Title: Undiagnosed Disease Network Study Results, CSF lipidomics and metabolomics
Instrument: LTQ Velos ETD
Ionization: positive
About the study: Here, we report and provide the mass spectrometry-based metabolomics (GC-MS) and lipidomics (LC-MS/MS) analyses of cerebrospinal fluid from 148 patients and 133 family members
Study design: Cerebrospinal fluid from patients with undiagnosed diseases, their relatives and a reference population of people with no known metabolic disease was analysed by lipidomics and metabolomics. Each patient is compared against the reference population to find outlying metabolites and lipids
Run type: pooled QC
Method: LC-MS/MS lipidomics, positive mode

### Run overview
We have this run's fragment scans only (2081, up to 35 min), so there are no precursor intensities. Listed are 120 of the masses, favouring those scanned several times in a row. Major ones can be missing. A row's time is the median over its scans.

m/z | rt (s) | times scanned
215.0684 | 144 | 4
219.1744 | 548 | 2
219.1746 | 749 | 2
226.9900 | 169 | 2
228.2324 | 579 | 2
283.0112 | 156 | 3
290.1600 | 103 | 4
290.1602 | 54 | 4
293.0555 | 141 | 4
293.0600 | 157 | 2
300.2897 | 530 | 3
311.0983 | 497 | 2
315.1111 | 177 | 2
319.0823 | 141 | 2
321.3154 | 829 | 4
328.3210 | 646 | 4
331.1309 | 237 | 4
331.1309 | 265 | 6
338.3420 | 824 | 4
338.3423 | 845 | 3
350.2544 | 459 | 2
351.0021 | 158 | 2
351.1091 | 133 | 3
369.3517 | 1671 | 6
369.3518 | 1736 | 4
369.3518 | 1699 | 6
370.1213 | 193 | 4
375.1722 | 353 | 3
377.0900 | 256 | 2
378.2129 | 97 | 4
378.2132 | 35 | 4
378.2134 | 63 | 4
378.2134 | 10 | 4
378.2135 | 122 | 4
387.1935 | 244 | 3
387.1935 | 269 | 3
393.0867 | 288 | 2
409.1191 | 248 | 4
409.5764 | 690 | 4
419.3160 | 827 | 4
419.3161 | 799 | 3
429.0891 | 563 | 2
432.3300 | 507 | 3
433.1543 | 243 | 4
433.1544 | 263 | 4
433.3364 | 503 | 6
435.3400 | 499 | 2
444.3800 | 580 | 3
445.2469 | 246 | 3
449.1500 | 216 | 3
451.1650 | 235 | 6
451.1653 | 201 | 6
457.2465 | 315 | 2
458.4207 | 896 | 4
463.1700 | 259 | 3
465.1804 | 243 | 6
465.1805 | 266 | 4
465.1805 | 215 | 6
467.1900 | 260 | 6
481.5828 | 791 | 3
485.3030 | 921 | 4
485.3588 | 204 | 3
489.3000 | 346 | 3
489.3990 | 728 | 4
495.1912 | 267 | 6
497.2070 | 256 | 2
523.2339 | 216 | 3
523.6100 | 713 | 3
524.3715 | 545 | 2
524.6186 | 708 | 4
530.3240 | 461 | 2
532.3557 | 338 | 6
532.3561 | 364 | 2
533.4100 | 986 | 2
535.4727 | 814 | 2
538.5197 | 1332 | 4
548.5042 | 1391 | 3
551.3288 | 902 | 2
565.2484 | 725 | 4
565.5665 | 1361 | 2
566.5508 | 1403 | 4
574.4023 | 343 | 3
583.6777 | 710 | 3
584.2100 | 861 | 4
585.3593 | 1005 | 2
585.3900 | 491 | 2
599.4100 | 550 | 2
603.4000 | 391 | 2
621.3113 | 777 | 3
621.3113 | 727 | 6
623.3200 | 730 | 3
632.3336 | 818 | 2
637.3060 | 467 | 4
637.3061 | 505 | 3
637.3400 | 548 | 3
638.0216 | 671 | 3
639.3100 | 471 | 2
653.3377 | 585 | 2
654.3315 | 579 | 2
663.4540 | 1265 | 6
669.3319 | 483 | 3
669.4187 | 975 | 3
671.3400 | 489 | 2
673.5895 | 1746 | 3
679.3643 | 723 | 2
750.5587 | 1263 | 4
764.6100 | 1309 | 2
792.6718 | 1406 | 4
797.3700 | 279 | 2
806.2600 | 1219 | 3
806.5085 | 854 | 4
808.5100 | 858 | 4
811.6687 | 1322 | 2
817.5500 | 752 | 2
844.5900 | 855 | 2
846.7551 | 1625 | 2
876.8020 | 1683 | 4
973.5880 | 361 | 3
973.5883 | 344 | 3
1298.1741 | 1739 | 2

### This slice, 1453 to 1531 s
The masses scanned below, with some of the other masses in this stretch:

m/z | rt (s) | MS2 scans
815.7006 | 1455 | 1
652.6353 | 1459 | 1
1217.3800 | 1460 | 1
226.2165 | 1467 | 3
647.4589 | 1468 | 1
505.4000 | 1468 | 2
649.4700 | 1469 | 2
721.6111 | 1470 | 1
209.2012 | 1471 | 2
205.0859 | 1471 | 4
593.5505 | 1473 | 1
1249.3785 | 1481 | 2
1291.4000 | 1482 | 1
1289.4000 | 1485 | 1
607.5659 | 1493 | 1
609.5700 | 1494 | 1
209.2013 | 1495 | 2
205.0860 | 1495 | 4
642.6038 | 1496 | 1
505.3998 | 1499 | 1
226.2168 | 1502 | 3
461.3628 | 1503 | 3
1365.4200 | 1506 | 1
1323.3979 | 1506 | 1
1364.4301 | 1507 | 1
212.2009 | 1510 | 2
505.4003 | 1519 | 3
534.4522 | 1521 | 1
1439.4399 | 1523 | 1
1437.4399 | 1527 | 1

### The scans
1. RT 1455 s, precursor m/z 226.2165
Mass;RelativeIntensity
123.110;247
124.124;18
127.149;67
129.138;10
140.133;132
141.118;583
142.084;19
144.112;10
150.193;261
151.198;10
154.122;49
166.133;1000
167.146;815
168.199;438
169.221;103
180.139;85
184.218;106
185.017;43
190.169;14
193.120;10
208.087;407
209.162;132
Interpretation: Best ion formula, uncertain: C14H28NO+. This scan alone may not settle the call. Much of the strong signal is not assigned to this ion.

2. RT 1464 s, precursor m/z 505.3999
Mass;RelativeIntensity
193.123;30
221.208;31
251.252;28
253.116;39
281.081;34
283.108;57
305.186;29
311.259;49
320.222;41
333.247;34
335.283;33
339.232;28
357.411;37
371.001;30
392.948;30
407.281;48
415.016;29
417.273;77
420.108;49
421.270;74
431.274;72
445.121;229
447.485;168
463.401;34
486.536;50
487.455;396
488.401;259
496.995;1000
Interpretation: Best ion formula, uncertain: C30H53N2O4+. This scan alone may not settle the call.

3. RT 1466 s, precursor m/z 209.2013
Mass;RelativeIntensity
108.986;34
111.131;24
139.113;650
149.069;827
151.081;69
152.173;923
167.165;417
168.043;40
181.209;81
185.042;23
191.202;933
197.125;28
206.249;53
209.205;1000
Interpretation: Ion formula C13H25N2+; adduct and structure open. This scan alone may not settle the call.

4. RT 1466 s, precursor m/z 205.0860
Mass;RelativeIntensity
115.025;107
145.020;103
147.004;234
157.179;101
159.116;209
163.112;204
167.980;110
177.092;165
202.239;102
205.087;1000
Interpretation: Best ion formula, uncertain: C12H13O3+. This scan alone may not settle the call.

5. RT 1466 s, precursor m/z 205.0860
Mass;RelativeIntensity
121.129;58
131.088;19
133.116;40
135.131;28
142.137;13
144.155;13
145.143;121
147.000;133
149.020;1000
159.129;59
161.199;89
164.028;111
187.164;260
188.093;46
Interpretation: Best ion formula, uncertain: C12H13O3+. Much of the strong signal is not assigned to this ion.

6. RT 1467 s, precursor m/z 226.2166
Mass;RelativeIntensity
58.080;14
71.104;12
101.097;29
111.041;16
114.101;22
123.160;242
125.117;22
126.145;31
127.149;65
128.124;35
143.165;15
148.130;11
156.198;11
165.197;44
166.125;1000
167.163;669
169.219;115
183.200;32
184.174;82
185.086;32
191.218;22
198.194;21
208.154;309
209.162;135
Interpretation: Best ion formula, uncertain: C14H28NO+. This scan alone may not settle the call. Much of the strong signal is not assigned to this ion.

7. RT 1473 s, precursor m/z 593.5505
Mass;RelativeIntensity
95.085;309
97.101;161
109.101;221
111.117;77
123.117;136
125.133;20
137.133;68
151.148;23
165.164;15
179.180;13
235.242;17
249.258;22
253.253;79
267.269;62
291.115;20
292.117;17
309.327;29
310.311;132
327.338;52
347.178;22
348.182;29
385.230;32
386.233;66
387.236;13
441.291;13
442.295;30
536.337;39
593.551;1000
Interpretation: Best ion formula, uncertain: C38H73O4+.
Annotated peaks: 95.085 C7H11+ | 97.101 C7H13+ | 109.101 C8H13+ | 111.117 C8H15+ | 123.117 C9H15+ | 125.133 C9H17+ | 137.133 C10H17+ | 151.148 C11H19+ | 165.164 C12H21+ | 179.180 C13H23+ | 235.242 C17H31+ | 249.258 C18H33+ | 253.253 C17H33O+ | 267.269 C18H35O+ | 593.551 C38H73O4+ (precursor)

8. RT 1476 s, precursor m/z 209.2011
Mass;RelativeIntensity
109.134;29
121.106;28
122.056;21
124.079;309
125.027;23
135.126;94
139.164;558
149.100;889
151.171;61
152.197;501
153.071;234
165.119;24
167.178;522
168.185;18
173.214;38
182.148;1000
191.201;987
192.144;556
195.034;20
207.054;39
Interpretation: Ion formula C13H25N2+; adduct and structure open. This scan alone may not settle the call. Much of the strong signal is not assigned to this ion.

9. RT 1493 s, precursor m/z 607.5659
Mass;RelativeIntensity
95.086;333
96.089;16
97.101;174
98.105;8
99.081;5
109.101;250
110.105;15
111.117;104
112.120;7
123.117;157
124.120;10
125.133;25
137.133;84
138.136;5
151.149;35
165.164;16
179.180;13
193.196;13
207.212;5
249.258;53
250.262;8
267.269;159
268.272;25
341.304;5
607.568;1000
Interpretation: Ion formula C39H75O4+; adduct and structure open. (p = 1.00). Likely class: Glycerolipids.
Annotated peaks: 95.086 C7H11+ | 97.101 C7H13+ | 109.101 C8H13+ | 111.117 C8H15+ | 123.117 C9H15+ | 125.133 C9H17+ | 137.133 C10H17+ | 151.149 C11H19+ | 165.164 C12H21+ | 193.196 C14H25+ | 249.258 C18H33+ | 267.269 C18H35O+ | 607.568 C39H75O4+ (precursor)

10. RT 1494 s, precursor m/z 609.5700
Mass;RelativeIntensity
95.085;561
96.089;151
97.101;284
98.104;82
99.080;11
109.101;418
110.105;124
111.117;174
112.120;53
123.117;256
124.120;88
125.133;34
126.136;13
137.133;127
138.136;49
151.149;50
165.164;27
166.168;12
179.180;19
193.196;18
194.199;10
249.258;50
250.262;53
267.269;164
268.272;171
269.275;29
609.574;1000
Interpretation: Small ions: 151.149 C11H19+, 137.133 C10H17+, 125.133 C9H17+, 123.117 C9H15+, 111.117 C8H15+, 109.101 C8H13+, 97.101 C7H13+, 95.085 C7H11+. Tentative formulas, best first: C41H73N2O+, score 0.12.

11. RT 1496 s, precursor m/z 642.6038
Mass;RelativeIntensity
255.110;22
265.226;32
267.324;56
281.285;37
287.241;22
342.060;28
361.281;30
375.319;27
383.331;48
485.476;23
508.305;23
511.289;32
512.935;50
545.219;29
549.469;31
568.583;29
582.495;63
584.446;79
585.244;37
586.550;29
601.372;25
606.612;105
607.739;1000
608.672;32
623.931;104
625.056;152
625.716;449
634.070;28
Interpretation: Best ion formula, uncertain: C39H80NO5+.

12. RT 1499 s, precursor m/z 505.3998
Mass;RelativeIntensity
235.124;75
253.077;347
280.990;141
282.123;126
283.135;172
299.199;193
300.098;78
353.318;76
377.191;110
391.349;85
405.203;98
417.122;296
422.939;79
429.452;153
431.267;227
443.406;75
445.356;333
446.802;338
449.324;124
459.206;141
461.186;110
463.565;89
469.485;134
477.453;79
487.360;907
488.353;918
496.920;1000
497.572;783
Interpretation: Best ion formula, uncertain: C30H53N2O4+. This scan alone may not settle the call.

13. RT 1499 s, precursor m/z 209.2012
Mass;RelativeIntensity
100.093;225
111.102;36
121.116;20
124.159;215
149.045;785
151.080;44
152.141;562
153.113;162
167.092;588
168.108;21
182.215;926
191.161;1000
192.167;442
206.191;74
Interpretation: Ion formula C13H25N2+; adduct and structure open. This scan alone may not settle the call. Much of the strong signal is not assigned to this ion.

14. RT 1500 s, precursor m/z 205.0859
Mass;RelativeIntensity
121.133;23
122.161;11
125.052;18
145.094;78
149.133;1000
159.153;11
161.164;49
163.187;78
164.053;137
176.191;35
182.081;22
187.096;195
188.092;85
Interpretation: Ion formula C12H13O3+; adduct and structure open. This scan alone may not settle the call. Much of the strong signal is not assigned to this ion.

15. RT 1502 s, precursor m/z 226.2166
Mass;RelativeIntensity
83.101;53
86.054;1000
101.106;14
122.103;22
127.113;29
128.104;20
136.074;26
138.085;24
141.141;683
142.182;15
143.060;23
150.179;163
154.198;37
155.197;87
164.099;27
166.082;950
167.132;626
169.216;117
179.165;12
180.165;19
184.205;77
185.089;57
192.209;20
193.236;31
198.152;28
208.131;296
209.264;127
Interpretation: Best ion formula, uncertain: C14H28NO+. This scan alone may not settle the call. Much of the strong signal is not assigned to this ion.

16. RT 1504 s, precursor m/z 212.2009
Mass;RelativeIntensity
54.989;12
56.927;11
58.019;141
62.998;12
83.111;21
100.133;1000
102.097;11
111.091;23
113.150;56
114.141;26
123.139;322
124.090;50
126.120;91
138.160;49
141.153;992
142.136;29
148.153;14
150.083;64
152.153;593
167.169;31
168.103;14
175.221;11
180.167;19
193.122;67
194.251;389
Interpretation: Best ion formula, uncertain: C13H26NO+. Much of the strong signal is not assigned to this ion.

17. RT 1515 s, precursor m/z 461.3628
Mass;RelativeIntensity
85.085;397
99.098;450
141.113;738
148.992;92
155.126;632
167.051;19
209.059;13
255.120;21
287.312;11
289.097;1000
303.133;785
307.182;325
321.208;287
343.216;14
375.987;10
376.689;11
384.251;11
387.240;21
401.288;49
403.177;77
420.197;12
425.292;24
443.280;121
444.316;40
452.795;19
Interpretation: Ion formula C29H49O4+; adduct and structure open. This scan alone may not settle the call. Much of the strong signal is not assigned to this ion.

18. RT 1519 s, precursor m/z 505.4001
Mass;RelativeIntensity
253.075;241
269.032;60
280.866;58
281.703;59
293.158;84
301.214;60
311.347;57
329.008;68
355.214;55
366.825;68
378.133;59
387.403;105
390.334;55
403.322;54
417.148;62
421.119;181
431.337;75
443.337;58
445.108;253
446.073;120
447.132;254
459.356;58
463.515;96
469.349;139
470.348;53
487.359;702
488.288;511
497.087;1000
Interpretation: Best ion formula, uncertain: C30H53N2O4+. This scan alone may not settle the call.

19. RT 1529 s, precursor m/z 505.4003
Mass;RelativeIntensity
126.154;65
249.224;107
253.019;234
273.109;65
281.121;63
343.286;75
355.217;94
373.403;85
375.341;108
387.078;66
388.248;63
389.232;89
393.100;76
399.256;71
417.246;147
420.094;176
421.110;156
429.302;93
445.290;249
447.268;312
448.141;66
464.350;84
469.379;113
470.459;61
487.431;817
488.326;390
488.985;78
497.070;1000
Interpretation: Best ion formula, uncertain: C30H53N2O4+. This scan alone may not settle the call.

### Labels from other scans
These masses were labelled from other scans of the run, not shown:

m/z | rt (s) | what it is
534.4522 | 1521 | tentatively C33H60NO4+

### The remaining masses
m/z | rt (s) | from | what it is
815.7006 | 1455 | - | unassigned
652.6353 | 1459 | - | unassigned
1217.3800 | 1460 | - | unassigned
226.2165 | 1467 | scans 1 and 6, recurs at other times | tentatively C14H28NO+ (the spectrum may be mixed) (perhaps background, or a peak's tail)
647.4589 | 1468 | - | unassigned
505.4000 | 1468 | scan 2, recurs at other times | tentatively C30H53N2O4+ (perhaps background, or a peak's tail)
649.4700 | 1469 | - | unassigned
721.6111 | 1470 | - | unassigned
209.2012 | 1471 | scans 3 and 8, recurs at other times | probably C13H25N2+ (perhaps background, or a peak's tail)
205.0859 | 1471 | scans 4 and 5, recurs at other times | tentatively C12H13O3+ (perhaps background, or a peak's tail)
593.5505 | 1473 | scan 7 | tentatively C38H73O4+
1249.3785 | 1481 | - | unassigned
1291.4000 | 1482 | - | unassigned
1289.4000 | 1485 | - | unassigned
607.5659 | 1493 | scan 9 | C39H75O4+
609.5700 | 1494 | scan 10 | unassigned
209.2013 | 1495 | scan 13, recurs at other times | probably C13H25N2+ (the spectrum may be mixed) (perhaps background, or a peak's tail)
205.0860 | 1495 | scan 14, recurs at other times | probably C12H13O3+ (the spectrum may be mixed) (perhaps background, or a peak's tail)
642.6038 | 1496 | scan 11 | tentatively C39H80NO5+
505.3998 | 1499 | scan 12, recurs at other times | tentatively C30H53N2O4+ (perhaps background, or a peak's tail)
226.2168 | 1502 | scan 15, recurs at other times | tentatively C14H28NO+ (the spectrum may be mixed) (perhaps background, or a peak's tail)
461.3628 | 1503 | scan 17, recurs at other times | probably C29H49O4+ (the spectrum may be mixed) (perhaps background, or a peak's tail)
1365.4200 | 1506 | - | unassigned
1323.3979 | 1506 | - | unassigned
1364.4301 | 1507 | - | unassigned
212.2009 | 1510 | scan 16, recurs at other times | tentatively C13H26NO+ (the spectrum may be mixed) (perhaps background, or a peak's tail)
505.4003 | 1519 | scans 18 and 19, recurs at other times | tentatively C30H53N2O4+ (perhaps background, or a peak's tail)
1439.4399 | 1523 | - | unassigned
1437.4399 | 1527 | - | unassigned